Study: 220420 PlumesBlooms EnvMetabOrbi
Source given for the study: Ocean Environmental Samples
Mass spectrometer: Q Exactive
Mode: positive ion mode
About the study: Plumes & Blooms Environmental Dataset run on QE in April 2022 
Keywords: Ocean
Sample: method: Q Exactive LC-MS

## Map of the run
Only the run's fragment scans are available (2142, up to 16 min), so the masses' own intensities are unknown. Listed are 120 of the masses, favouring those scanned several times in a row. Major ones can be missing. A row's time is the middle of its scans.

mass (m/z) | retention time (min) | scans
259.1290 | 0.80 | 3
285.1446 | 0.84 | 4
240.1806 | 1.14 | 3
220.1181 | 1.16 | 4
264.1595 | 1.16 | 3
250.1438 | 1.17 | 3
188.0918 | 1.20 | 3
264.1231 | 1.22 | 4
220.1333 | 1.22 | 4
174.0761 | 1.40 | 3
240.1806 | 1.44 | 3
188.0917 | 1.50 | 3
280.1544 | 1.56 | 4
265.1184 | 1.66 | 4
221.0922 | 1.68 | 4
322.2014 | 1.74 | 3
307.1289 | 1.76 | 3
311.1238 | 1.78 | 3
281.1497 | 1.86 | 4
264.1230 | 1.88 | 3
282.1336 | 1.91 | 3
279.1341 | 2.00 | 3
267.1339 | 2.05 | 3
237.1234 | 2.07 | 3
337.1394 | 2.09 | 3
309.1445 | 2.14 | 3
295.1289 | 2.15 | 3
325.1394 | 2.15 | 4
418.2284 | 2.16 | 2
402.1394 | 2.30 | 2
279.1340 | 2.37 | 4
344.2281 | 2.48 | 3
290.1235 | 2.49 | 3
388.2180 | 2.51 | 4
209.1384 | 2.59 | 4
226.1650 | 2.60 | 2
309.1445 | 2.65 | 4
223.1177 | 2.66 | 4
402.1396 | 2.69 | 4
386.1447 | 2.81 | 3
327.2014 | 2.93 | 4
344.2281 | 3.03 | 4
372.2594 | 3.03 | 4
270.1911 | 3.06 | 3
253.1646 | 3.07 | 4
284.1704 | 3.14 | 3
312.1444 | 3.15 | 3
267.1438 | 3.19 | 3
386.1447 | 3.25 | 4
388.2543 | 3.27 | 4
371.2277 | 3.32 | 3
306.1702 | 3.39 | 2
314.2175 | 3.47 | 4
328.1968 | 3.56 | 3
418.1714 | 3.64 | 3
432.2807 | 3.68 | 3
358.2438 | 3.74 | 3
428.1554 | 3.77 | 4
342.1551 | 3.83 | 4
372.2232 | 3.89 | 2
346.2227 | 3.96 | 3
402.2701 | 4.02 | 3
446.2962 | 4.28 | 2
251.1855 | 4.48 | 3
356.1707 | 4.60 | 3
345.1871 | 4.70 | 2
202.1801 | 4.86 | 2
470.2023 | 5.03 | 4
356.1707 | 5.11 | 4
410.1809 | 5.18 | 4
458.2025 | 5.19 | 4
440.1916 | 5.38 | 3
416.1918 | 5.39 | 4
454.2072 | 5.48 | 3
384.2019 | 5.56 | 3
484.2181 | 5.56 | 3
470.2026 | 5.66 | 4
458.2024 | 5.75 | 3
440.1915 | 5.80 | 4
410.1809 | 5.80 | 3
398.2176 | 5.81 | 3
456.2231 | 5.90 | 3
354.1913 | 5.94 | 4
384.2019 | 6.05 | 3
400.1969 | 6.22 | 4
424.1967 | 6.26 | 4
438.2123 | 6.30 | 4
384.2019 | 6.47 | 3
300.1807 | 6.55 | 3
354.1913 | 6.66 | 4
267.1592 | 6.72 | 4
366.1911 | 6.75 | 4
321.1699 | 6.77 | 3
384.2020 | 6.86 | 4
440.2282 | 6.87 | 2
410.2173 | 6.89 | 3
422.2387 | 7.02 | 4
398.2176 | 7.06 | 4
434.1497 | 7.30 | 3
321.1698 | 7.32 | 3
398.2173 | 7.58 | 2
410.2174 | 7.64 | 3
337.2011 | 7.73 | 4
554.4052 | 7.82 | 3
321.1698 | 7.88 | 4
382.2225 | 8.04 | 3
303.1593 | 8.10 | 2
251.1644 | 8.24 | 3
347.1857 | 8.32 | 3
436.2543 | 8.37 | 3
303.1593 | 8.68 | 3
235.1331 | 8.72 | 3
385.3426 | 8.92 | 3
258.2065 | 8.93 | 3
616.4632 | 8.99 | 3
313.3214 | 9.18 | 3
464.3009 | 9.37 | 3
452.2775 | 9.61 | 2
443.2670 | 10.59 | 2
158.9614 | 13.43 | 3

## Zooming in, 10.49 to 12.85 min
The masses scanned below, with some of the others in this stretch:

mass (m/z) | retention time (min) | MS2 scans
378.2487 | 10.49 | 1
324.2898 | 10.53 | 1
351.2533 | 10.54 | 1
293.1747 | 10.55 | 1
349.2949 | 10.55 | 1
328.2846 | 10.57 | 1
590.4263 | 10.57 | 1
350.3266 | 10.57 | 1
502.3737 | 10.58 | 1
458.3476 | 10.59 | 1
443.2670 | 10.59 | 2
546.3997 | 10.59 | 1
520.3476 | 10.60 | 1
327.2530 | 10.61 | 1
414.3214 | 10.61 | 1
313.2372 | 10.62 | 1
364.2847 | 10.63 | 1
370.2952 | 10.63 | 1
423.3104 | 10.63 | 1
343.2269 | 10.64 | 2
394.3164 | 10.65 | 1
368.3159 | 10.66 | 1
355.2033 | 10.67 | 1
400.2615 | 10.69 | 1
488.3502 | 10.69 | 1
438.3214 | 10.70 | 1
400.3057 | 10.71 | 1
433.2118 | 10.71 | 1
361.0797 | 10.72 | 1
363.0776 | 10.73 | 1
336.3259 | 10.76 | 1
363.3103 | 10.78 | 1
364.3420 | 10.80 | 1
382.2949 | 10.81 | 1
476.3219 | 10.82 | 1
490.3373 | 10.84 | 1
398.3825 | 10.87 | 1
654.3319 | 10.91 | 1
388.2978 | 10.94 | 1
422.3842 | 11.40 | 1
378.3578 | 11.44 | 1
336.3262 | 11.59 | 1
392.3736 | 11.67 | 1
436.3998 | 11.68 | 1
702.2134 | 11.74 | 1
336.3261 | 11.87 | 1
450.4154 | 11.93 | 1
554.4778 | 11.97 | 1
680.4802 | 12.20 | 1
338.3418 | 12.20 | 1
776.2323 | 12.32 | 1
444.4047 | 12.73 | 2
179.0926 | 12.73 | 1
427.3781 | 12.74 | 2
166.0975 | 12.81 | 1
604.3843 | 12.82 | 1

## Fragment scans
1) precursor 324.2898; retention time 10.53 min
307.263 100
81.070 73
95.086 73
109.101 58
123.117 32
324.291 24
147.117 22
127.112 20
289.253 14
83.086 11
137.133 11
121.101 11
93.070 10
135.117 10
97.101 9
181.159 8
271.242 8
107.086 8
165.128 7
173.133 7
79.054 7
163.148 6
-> Composition C20H38NO2+; not identified further. (p = 1.00).
Assigned peaks: 79.054 C6H7+; 81.070 C6H9+; 83.086 C6H11+; 93.070 C7H9+; 95.086 C7H11+; 97.101 C7H13+; 107.086 C8H11+; 109.101 C8H13+; 121.101 C9H13+; 123.117 C9H15+; 127.112 C8H15O+; 135.117 C10H15+; 137.133 C10H17+; 147.117 C11H15+; 163.148 C12H19+; 165.128 C11H17O+; 173.133 C13H17+; 181.159 C12H21O+; 271.242 C20H31+ (loss of 2 H2O + NH3); 289.253 C20H33O+ (loss of H2O + NH3); 307.263 C20H35O2+ (loss of NH3); 324.291 C20H38NO2+ precursor

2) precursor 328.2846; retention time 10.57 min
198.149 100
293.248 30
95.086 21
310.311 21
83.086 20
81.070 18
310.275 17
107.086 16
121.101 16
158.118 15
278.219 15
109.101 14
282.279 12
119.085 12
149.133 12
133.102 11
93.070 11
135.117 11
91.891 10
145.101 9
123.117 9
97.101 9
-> Composition C19H38NO3+; not identified further. (p = 0.95).
Assigned peaks: 81.070 C6H9+; 83.086 C6H11+; 93.070 C7H9+; 95.086 C7H11+; 97.101 C7H13+; 107.086 C8H11+; 109.101 C8H13+; 119.085 C9H11+; 121.101 C9H13+; 123.117 C9H15+; 133.102 C10H13+; 135.117 C10H15+; 145.101 C11H13+; 149.133 C11H17+; 158.118 C8H16NO2+; 198.149 C11H20NO2+; 282.279 C18H36NO+ (loss of CH2O2); 293.248 C19H33O2+ (loss of H2O + NH3); 310.275 C19H36NO2+ (loss of H2O)

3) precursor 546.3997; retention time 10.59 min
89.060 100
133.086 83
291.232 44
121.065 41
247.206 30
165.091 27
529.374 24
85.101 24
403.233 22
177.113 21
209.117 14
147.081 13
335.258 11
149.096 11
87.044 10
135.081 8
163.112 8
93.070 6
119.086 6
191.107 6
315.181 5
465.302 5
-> Tentatively CCCCCCCCCc1ccc(OCCOCCOCCOCCOCCOCCOCCO)cc1 or a related isomer (C29H52O8, [M+NH4]+). (p = 0.52).
Assigned peaks: 85.101 C6H13+; 87.044 C4H7O2+; 93.070 C7H9+; 119.086 C9H11+; 121.065 C8H9O+; 135.081 C9H11O+; 147.081 C10H11O+; 149.096 C10H13O+; 163.112 C11H15O+; 165.091 C10H13O2+; 191.107 C12H15O2+; 209.117 C12H17O3+; 247.206 C17H27O+; 291.232 C19H31O2+; 315.181 C16H27O6+; 403.233 C20H35O8+; 529.374 C29H53O8+ (loss of NH3)
Ranked candidates for C29H52O8 [M+NH4]+: CCCCCCCCCc1ccc(OCCOCCOCCOCCOCCOCCOCCO)cc1 (22%); CCCCCCC(C)(C)c1ccc(OCCOCCOCCOCCOCCOCCOCCO)cc1 (18%); other (60%)

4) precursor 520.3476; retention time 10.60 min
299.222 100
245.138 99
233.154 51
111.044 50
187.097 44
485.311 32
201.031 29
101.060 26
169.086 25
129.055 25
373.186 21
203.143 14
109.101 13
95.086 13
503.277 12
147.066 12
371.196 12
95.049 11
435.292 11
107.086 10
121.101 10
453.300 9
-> Ion C26H50NO9+, likely [M+NH4]+ of C26H46O9; structure open. (p = 0.96).
Assigned peaks: 95.049 C6H7O+; 95.086 C7H11+; 101.060 C5H9O2+; 107.086 C8H11+; 109.101 C8H13+; 111.044 C6H7O2+; 121.101 C9H13+; 129.055 C6H9O3+; 147.066 C6H11O4+; 169.086 C9H13O3+; 187.097 C9H15O4+; 203.143 C14H19O+; 233.154 C15H21O2+; 245.138 C12H21O5+; 299.222 C17H31O4+; 485.311 C26H45O8+ (loss of H2O + NH3)

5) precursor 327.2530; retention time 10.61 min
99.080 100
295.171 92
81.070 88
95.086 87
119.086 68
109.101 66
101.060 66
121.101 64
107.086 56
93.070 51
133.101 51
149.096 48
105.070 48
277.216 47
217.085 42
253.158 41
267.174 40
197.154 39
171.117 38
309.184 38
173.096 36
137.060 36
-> Ion C19H35O4+, likely [M+H]+ of C19H34O4; structure open. (p = 0.70).
Assigned peaks: 81.070 C6H9+; 93.070 C7H9+; 95.086 C7H11+; 99.080 C6H11O+; 101.060 C5H9O2+; 105.070 C8H9+; 107.086 C8H11+; 109.101 C8H13+; 119.086 C9H11+; 121.101 C9H13+; 133.101 C10H13+; 137.060 C8H9O2+; 149.096 C10H13O+; 171.117 C13H15+; 173.096 C12H13O+; 197.154 C12H21O2+; 277.216 C18H29O2+

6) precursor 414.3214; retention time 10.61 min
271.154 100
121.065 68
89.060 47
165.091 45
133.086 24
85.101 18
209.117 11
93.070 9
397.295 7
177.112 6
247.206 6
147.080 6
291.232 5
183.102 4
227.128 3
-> Ion C23H44NO5+, likely [M+NH4]+ of C23H40O5; structure open. (p = 1.00).
Assigned peaks: 85.101 C6H13+; 93.070 C7H9+; 121.065 C8H9O+; 147.080 C10H11O+; 165.091 C10H13O2+; 183.102 C10H15O3+; 209.117 C12H17O3+; 271.154 C14H23O5+; 397.295 C23H41O5+ (loss of NH3)

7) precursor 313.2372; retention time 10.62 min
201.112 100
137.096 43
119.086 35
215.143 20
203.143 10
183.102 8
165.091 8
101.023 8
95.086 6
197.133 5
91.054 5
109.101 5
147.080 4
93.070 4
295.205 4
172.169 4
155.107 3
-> Ion C18H33O4+, likely [M+H]+ of C18H32O4; structure open. (p = 0.95).
Assigned peaks: 91.054 C7H7+; 93.070 C7H9+; 95.086 C7H11+; 101.023 C4H5O3+; 109.101 C8H13+; 119.086 C9H11+; 137.096 C9H13O+; 147.080 C10H11O+; 165.091 C10H13O2+; 183.102 C10H15O3+; 197.133 C15H17+; 201.112 C10H17O4+; 215.143 C15H19O+

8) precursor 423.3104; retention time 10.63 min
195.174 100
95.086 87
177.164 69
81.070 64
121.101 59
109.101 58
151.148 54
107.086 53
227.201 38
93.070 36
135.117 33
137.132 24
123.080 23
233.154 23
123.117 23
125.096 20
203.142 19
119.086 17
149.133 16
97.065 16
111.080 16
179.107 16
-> Composition C25H43O5+; not identified further. (p = 0.99).
Assigned peaks: 81.070 C6H9+; 93.070 C7H9+; 95.086 C7H11+; 97.065 C6H9O+; 107.086 C8H11+; 109.101 C8H13+; 111.080 C7H11O+; 119.086 C9H11+; 121.101 C9H13+; 123.080 C8H11O+; 123.117 C9H15+; 125.096 C8H13O+; 135.117 C10H15+; 137.132 C10H17+; 149.133 C11H17+; 151.148 C11H19+; 177.164 C13H21+; 179.107 C11H15O2+; 195.174 C13H23O+; 203.142 C14H19O+; 227.201 C14H27O2+; 233.154 C15H21O2+

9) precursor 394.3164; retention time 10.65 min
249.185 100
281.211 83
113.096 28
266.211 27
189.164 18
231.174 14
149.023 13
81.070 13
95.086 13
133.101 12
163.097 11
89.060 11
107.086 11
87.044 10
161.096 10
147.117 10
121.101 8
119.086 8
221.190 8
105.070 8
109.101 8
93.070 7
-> Ion C20H44NO6+, likely [M+NH4]+ of C20H40O6; structure open. A better scan would help confirm this. (p = 0.91).
Assigned peaks: 81.070 C6H9+; 87.044 C4H7O2+; 89.060 C4H9O2+; 93.070 C7H9+; 95.086 C7H11+; 105.070 C8H9+; 107.086 C8H11+; 109.101 C8H13+; 113.096 C7H13O+; 119.086 C9H11+; 121.101 C9H13+; 133.101 C10H13+; 147.117 C11H15+; 161.096 C11H13O+; 163.097 C7H15O4+; 189.164 C14H21+; 281.211 C17H29O3+

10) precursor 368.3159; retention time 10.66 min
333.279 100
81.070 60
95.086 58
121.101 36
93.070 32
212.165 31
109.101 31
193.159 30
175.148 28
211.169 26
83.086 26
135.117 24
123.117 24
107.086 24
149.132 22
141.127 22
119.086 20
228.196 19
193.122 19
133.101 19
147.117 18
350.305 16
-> Tentatively the lipid FA 20:1 amide of glycine (C22H41NO3, [M+H]+). (p = 0.53).
Assigned peaks: 81.070 C6H9+; 83.086 C6H11+; 93.070 C7H9+; 95.086 C7H11+; 107.086 C8H11+; 109.101 C8H13+; 119.086 C9H11+; 121.101 C9H13+; 123.117 C9H15+; 133.101 C10H13+; 135.117 C10H15+; 141.127 C9H17O+; 147.117 C11H15+; 149.132 C11H17+; 175.148 C13H19+; 193.122 C12H17O2+; 193.159 C13H21O+; 211.169 C13H23O2+; 212.165 C12H22NO2+; 228.196 C13H26NO2+; 333.279 C22H37O2+ (loss of H2O + NH3); 350.305 C22H40NO2+ (loss of H2O)

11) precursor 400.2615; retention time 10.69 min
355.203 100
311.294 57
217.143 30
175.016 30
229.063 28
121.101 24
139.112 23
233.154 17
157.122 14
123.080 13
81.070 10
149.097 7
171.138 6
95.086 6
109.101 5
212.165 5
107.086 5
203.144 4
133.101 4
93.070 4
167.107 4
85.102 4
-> Losses from the precursor: C2H7N to 355.203. Tentative formulas, best first: C21H39NO4P+ 0.81. Under C21H39NO4P+: fragment formulas: 355.203 C19H32O4P+, 229.063 C10H14O4P+, 203.144 C14H19O+, 175.016 C6H8O4P+, 149.097 C10H13O+, 139.112 C9H15O+, 133.101 C10H13+, 123.080 C8H11O+, 121.101 C9H13+, 109.101 C8H13+, 107.086 C8H11+, 95.086 C7H11+, 93.070 C7H9+, 81.070 C6H9+. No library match.

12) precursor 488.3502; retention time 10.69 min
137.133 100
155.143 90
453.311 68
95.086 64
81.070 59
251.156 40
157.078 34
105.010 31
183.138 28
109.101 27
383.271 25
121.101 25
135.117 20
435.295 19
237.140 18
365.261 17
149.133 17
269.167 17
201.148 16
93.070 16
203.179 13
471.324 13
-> Losses from the precursor: NH3 to 471.324. Low-mass fragments fit 155.143 C10H19O+, 149.133 C11H17+, 137.133 C10H17+, 135.117 C10H15+, 121.101 C9H13+, 109.101 C8H13+, 95.086 C7H11+, 93.070 C7H9+, 81.070 C6H9+. No confident formula. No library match.

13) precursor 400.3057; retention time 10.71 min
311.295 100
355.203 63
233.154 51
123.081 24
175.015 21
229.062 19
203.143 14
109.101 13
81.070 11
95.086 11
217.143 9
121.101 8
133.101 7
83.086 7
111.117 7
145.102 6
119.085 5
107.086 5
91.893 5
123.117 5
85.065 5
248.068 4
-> Tentative composition C22H42NO5+. (p = 0.85).
Assigned peaks: 81.070 C6H9+; 83.086 C6H11+; 85.065 C5H9O+; 95.086 C7H11+; 107.086 C8H11+; 109.101 C8H13+; 111.117 C8H15+; 119.085 C9H11+; 121.101 C9H13+; 123.081 C8H11O+; 123.117 C9H15+; 133.101 C10H13+; 145.102 C11H13+; 203.143 C14H19O+; 217.143 C11H21O4+; 311.295 C20H39O2+ (loss of C2H3NO3)

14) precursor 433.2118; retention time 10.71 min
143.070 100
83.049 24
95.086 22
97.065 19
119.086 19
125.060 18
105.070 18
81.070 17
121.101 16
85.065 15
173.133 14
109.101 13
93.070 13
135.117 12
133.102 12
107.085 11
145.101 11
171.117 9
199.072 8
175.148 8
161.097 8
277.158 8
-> Low-mass fragments fit 173.133 C13H17+, 171.117 C13H15+, 145.101 C11H13+, 143.070 C7H11O3+, 135.117 C10H15+, 133.102 C10H13+, 125.060 C7H9O2+, 121.101 C9H13+, 119.086 C9H11+, 109.101 C8H13+, 107.085 C8H11+, 105.070 C8H9+, 97.065 C6H9O+, 95.086 C7H11+, 93.070 C7H9+, 85.065 C5H9O+, 83.049 C5H7O+, 81.070 C6H9+. Tentative formulas, best first: C26H29N2O4+ 0.31; C18H33N4O6S+ 0.16. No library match.

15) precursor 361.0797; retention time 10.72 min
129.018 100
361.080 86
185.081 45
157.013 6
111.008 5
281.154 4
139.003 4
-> Low-mass fragments fit 157.013 C6H5O5+, 129.018 C5H5O4+, 111.008 C5H3O3+. No confident formula. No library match.

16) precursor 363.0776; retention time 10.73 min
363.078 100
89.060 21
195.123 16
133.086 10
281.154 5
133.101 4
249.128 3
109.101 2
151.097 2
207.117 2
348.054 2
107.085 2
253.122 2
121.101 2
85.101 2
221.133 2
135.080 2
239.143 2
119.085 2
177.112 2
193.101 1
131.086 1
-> Low-mass fragments fit 151.097 C6H15O4+, 135.080 C9H11O+, 133.101 C10H13+, 133.086 C6H13O3+, 131.086 C10H11+, 121.101 C9H13+, 119.085 C9H11+, 109.101 C8H13+, 107.085 C8H11+, 89.060 C4H9O2+, 85.101 C6H13+. Possible markers: 133.086 (polyethylene glycol unit), 89.060 (polyethylene glycol unit). Tentative formulas, best first: C10H19O14+ 0.31. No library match.

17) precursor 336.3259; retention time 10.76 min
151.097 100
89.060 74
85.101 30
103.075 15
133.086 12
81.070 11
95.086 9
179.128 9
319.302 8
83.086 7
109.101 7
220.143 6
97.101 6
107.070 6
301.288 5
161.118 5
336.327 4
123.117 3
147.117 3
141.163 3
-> Tentative composition C22H42NO+. This spectrum alone may not be enough to confirm it. Much of the strong signal is not assigned to this ion.

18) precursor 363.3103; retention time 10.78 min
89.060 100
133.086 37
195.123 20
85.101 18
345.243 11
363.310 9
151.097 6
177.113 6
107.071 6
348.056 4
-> Tentatively 3,6,9,12-Tetraoxatetracosan-1-ol, CCCCCCCCCCCCOCCOCCOCCOCCO or a related isomer (C20H42O5, [M+H]+). (p = 0.57).
Assigned peaks: 85.101 C6H13+; 107.071 C4H11O3+; 151.097 C6H15O4+; 195.123 C8H19O5+; 363.310 C20H43O5+ precursor
Ranked candidates for C20H42O5 [M+H]+: 3,6,9,12-Tetraoxatetracosan-1-ol, CCCCCCCCCCCCOCCOCCOCCOCCO (30%); 2-[2-[2-[2-(3-methylundecoxy)ethoxy]ethoxy]ethoxy]ethanol, CCCCCCCCC(C)CCOCCOCCOCCOCCO (3%); other (67%)

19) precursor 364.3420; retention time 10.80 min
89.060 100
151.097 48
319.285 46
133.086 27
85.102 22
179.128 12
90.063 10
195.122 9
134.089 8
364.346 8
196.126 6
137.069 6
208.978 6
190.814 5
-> Tentatively 2-[2-(2-tetradecoxyethoxy)ethoxy]ethanol, CCCCCCCCCCCCCCOCCOCCOCCO or a related isomer (C20H42O4, [M+NH4]+). (p = 0.51).
Assigned peaks: 85.102 C6H13+; 151.097 C6H15O4+; 179.128 C8H19O4+; 319.285 C18H39O4+ (loss of C2H7N); 364.346 C20H46NO4+ precursor

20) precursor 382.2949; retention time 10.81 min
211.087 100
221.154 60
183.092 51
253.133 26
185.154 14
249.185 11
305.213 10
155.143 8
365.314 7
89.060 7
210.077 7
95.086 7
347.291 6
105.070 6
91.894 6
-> Tentative composition C22H40NO4+. A better scan would help confirm this. Much of the strong signal is not assigned to this ion.

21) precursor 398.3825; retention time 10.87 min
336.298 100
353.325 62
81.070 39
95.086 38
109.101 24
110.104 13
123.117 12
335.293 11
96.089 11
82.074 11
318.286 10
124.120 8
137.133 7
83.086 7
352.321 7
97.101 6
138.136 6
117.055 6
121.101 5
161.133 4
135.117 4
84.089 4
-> Losses from the precursor: C2H7N to 353.325. Low-mass fragments fit 137.133 C10H17+, 123.117 C9H15+, 121.101 C9H13+, 117.055 C5H9O3+, 109.101 C8H13+, 97.101 C7H13+, 95.086 C7H11+, 83.086 C6H11+, 81.070 C6H9+. No confident formula. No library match.

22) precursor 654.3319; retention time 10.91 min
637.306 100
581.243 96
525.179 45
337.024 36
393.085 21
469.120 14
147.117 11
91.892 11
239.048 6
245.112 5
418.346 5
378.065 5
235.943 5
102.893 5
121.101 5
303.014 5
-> Tentatively CC(C)(C)c1ccc(OP2(=O)OCC3(CO2)COP(=O)(Oc2ccc(C(C)(C)C)cc2C(C)(C)C)OC3)c(C(C)(C)C)c1 (C33H50O8P2, [M+NH4]+). (p = 0.65).
Assigned peaks: 121.101 C9H13+; 147.117 C11H15+; 337.024 C11H15O8P2+; 418.346 C23H49NO3P+; 525.179 C25H35O8P2+; 581.243 C29H43O8P2+ (loss of C4H11N); 637.306 C33H51O8P2+ (loss of NH3)
Ranked candidates for C33H50O8P2 [M+NH4]+: CC(C)(C)c1ccc(OP2(=O)OCC3(CO2)COP(=O)(Oc2ccc(C(C)(C)C)cc2C(C)(C)C)OC3)c(C(C)(C)C)c1 (65%); other (35%)

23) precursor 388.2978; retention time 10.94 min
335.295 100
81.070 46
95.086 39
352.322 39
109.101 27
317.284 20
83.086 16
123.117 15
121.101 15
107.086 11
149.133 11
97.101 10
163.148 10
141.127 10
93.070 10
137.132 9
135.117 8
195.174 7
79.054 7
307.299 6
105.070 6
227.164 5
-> Losses from the precursor: HCl to 352.322. Low-mass fragments fit 163.148 C12H19+, 149.133 C11H17+, 141.127 C9H17O+, 137.132 C10H17+, 135.117 C10H15+, 123.117 C9H15+, 121.101 C9H13+, 109.101 C8H13+, 107.086 C8H11+, 105.070 C8H9+, 97.101 C7H13+, 95.086 C7H11+, 93.070 C7H9+, 83.086 C6H11+, 81.070 C6H9+, 79.054 C6H7+. Tentative formulas, best first: C21H43NO3P+ 0.10. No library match.

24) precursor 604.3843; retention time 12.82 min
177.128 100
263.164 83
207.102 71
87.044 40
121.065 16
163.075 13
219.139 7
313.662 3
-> [M+NH4]+ of C34H50O8, probably Cc1cc(CCC(=O)OCCOCCOCCOC(=O)CCc2cc(C)c(O)c(C(C)(C)C)c2)cc(C(C)(C)C)c1O. (p = 0.85).
Assigned peaks: 87.044 C4H7O2+; 121.065 C8H9O+; 163.075 C10H11O2+; 177.128 C12H17O+ from *Cc1cc(C)c(O)c(C(C)(C)C)c1; 207.102 C12H15O3+; 219.139 C14H19O2+ from *C(=O)CCc1cc(C)c(O)c(C(C)(C)C)c1; 263.164 C16H23O3+ from *CCOC(=O)CCc1cc(C)c(O)c(C(C)(C)C)c1
Ranked candidates for C34H50O8 [M+NH4]+: Cc1cc(CCC(=O)OCCOCCOCCOC(=O)CCc2cc(C)c(O)c(C(C)(C)C)c2)cc(C(C)(C)C)c1O (85%); other (15%)

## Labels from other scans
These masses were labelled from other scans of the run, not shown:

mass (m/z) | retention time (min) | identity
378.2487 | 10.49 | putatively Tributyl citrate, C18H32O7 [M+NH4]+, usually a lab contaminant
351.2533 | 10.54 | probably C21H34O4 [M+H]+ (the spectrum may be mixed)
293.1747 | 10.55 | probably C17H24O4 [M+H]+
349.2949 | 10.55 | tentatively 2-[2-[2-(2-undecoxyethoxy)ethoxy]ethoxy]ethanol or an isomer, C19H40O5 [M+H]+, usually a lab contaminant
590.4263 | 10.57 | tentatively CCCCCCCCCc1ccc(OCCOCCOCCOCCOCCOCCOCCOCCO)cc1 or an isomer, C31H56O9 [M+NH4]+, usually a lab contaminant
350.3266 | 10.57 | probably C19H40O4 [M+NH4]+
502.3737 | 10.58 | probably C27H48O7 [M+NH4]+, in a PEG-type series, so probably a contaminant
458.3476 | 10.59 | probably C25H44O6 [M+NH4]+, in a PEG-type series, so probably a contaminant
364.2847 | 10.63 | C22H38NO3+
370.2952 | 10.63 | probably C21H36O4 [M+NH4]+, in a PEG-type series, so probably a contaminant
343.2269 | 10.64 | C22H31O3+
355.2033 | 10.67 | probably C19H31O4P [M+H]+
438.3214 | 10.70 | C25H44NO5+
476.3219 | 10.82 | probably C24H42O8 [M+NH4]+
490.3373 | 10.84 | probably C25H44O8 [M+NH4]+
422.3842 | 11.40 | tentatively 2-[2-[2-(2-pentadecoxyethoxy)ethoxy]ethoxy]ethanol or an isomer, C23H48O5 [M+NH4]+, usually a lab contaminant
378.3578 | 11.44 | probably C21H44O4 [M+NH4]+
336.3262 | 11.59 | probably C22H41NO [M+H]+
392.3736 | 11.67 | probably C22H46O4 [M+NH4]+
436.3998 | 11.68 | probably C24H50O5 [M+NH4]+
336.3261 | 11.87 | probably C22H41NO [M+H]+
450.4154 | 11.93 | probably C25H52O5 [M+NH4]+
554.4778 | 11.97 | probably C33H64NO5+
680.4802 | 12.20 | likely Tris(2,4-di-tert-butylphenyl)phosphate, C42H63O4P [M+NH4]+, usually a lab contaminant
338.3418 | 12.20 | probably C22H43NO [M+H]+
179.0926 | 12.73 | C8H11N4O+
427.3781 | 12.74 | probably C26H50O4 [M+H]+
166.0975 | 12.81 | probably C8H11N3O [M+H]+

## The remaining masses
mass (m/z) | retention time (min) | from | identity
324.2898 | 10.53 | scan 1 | C20H38NO2+
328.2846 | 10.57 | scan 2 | C19H38NO3+
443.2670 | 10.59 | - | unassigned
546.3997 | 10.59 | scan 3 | tentatively CCCCCCCCCc1ccc(OCCOCCOCCOCCOCCOCCOCCO)cc1 or an isomer, C29H52O8 [M+NH4]+, usually a lab contaminant
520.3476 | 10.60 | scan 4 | probably C26H46O9 [M+NH4]+
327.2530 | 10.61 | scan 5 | probably C19H34O4 [M+H]+
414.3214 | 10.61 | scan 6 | probably C23H40O5 [M+NH4]+, in a PEG-type series, so probably a contaminant
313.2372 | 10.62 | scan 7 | probably C18H32O4 [M+H]+
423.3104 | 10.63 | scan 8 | C25H43O5+
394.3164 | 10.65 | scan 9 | probably C20H40O6 [M+NH4]+
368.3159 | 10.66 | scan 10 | tentatively FA 20:1 amide of glycine, C22H41NO3 [M+H]+
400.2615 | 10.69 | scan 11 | unassigned
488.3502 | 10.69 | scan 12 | unassigned
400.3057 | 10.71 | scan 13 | tentatively C22H42NO5+
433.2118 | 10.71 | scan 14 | unassigned
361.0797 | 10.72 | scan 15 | unassigned
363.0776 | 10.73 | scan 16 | unassigned
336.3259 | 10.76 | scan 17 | tentatively C22H42NO+ (the spectrum may be mixed)
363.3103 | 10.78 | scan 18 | tentatively 3,6,9,12-Tetraoxatetracosan-1-ol or an isomer, C20H42O5 [M+H]+, usually a lab contaminant
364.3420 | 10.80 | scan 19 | tentatively 2-[2-(2-tetradecoxyethoxy)ethoxy]ethanol or an isomer, C20H42O4 [M+NH4]+, usually a lab contaminant
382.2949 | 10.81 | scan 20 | tentatively C22H40NO4+ (the spectrum may be mixed)
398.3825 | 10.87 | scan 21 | unassigned
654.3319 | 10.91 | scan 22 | tentatively CC(C)(C)c1ccc(OP2(=O)OCC3(CO2)COP(=O)(Oc2ccc(C(C)(C)C)cc2C(C)(C)C)OC3)c(C(C)(C)C)c1, C33H50O8P2 [M+NH4]+, usually a lab contaminant
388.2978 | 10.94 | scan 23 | unassigned
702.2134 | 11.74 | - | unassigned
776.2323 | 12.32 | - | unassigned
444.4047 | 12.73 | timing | probably [M+NH4]+ of the molecule that gives 427.3781 (C26H50O4)
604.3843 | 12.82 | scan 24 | likely Cc1cc(CCC(=O)OCCOCCOCCOC(=O)CCc2cc(C)c(O)c(C(C)(C)C)c2)cc(C(C)(C)C)c1O, C34H50O8 [M+NH4]+, usually a lab contaminant

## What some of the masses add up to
- At 12.74 min, 2 masses probably come from one molecule, C26H50O4: 427.3781 [M+H]+ and 444.4047 [M+NH4]+.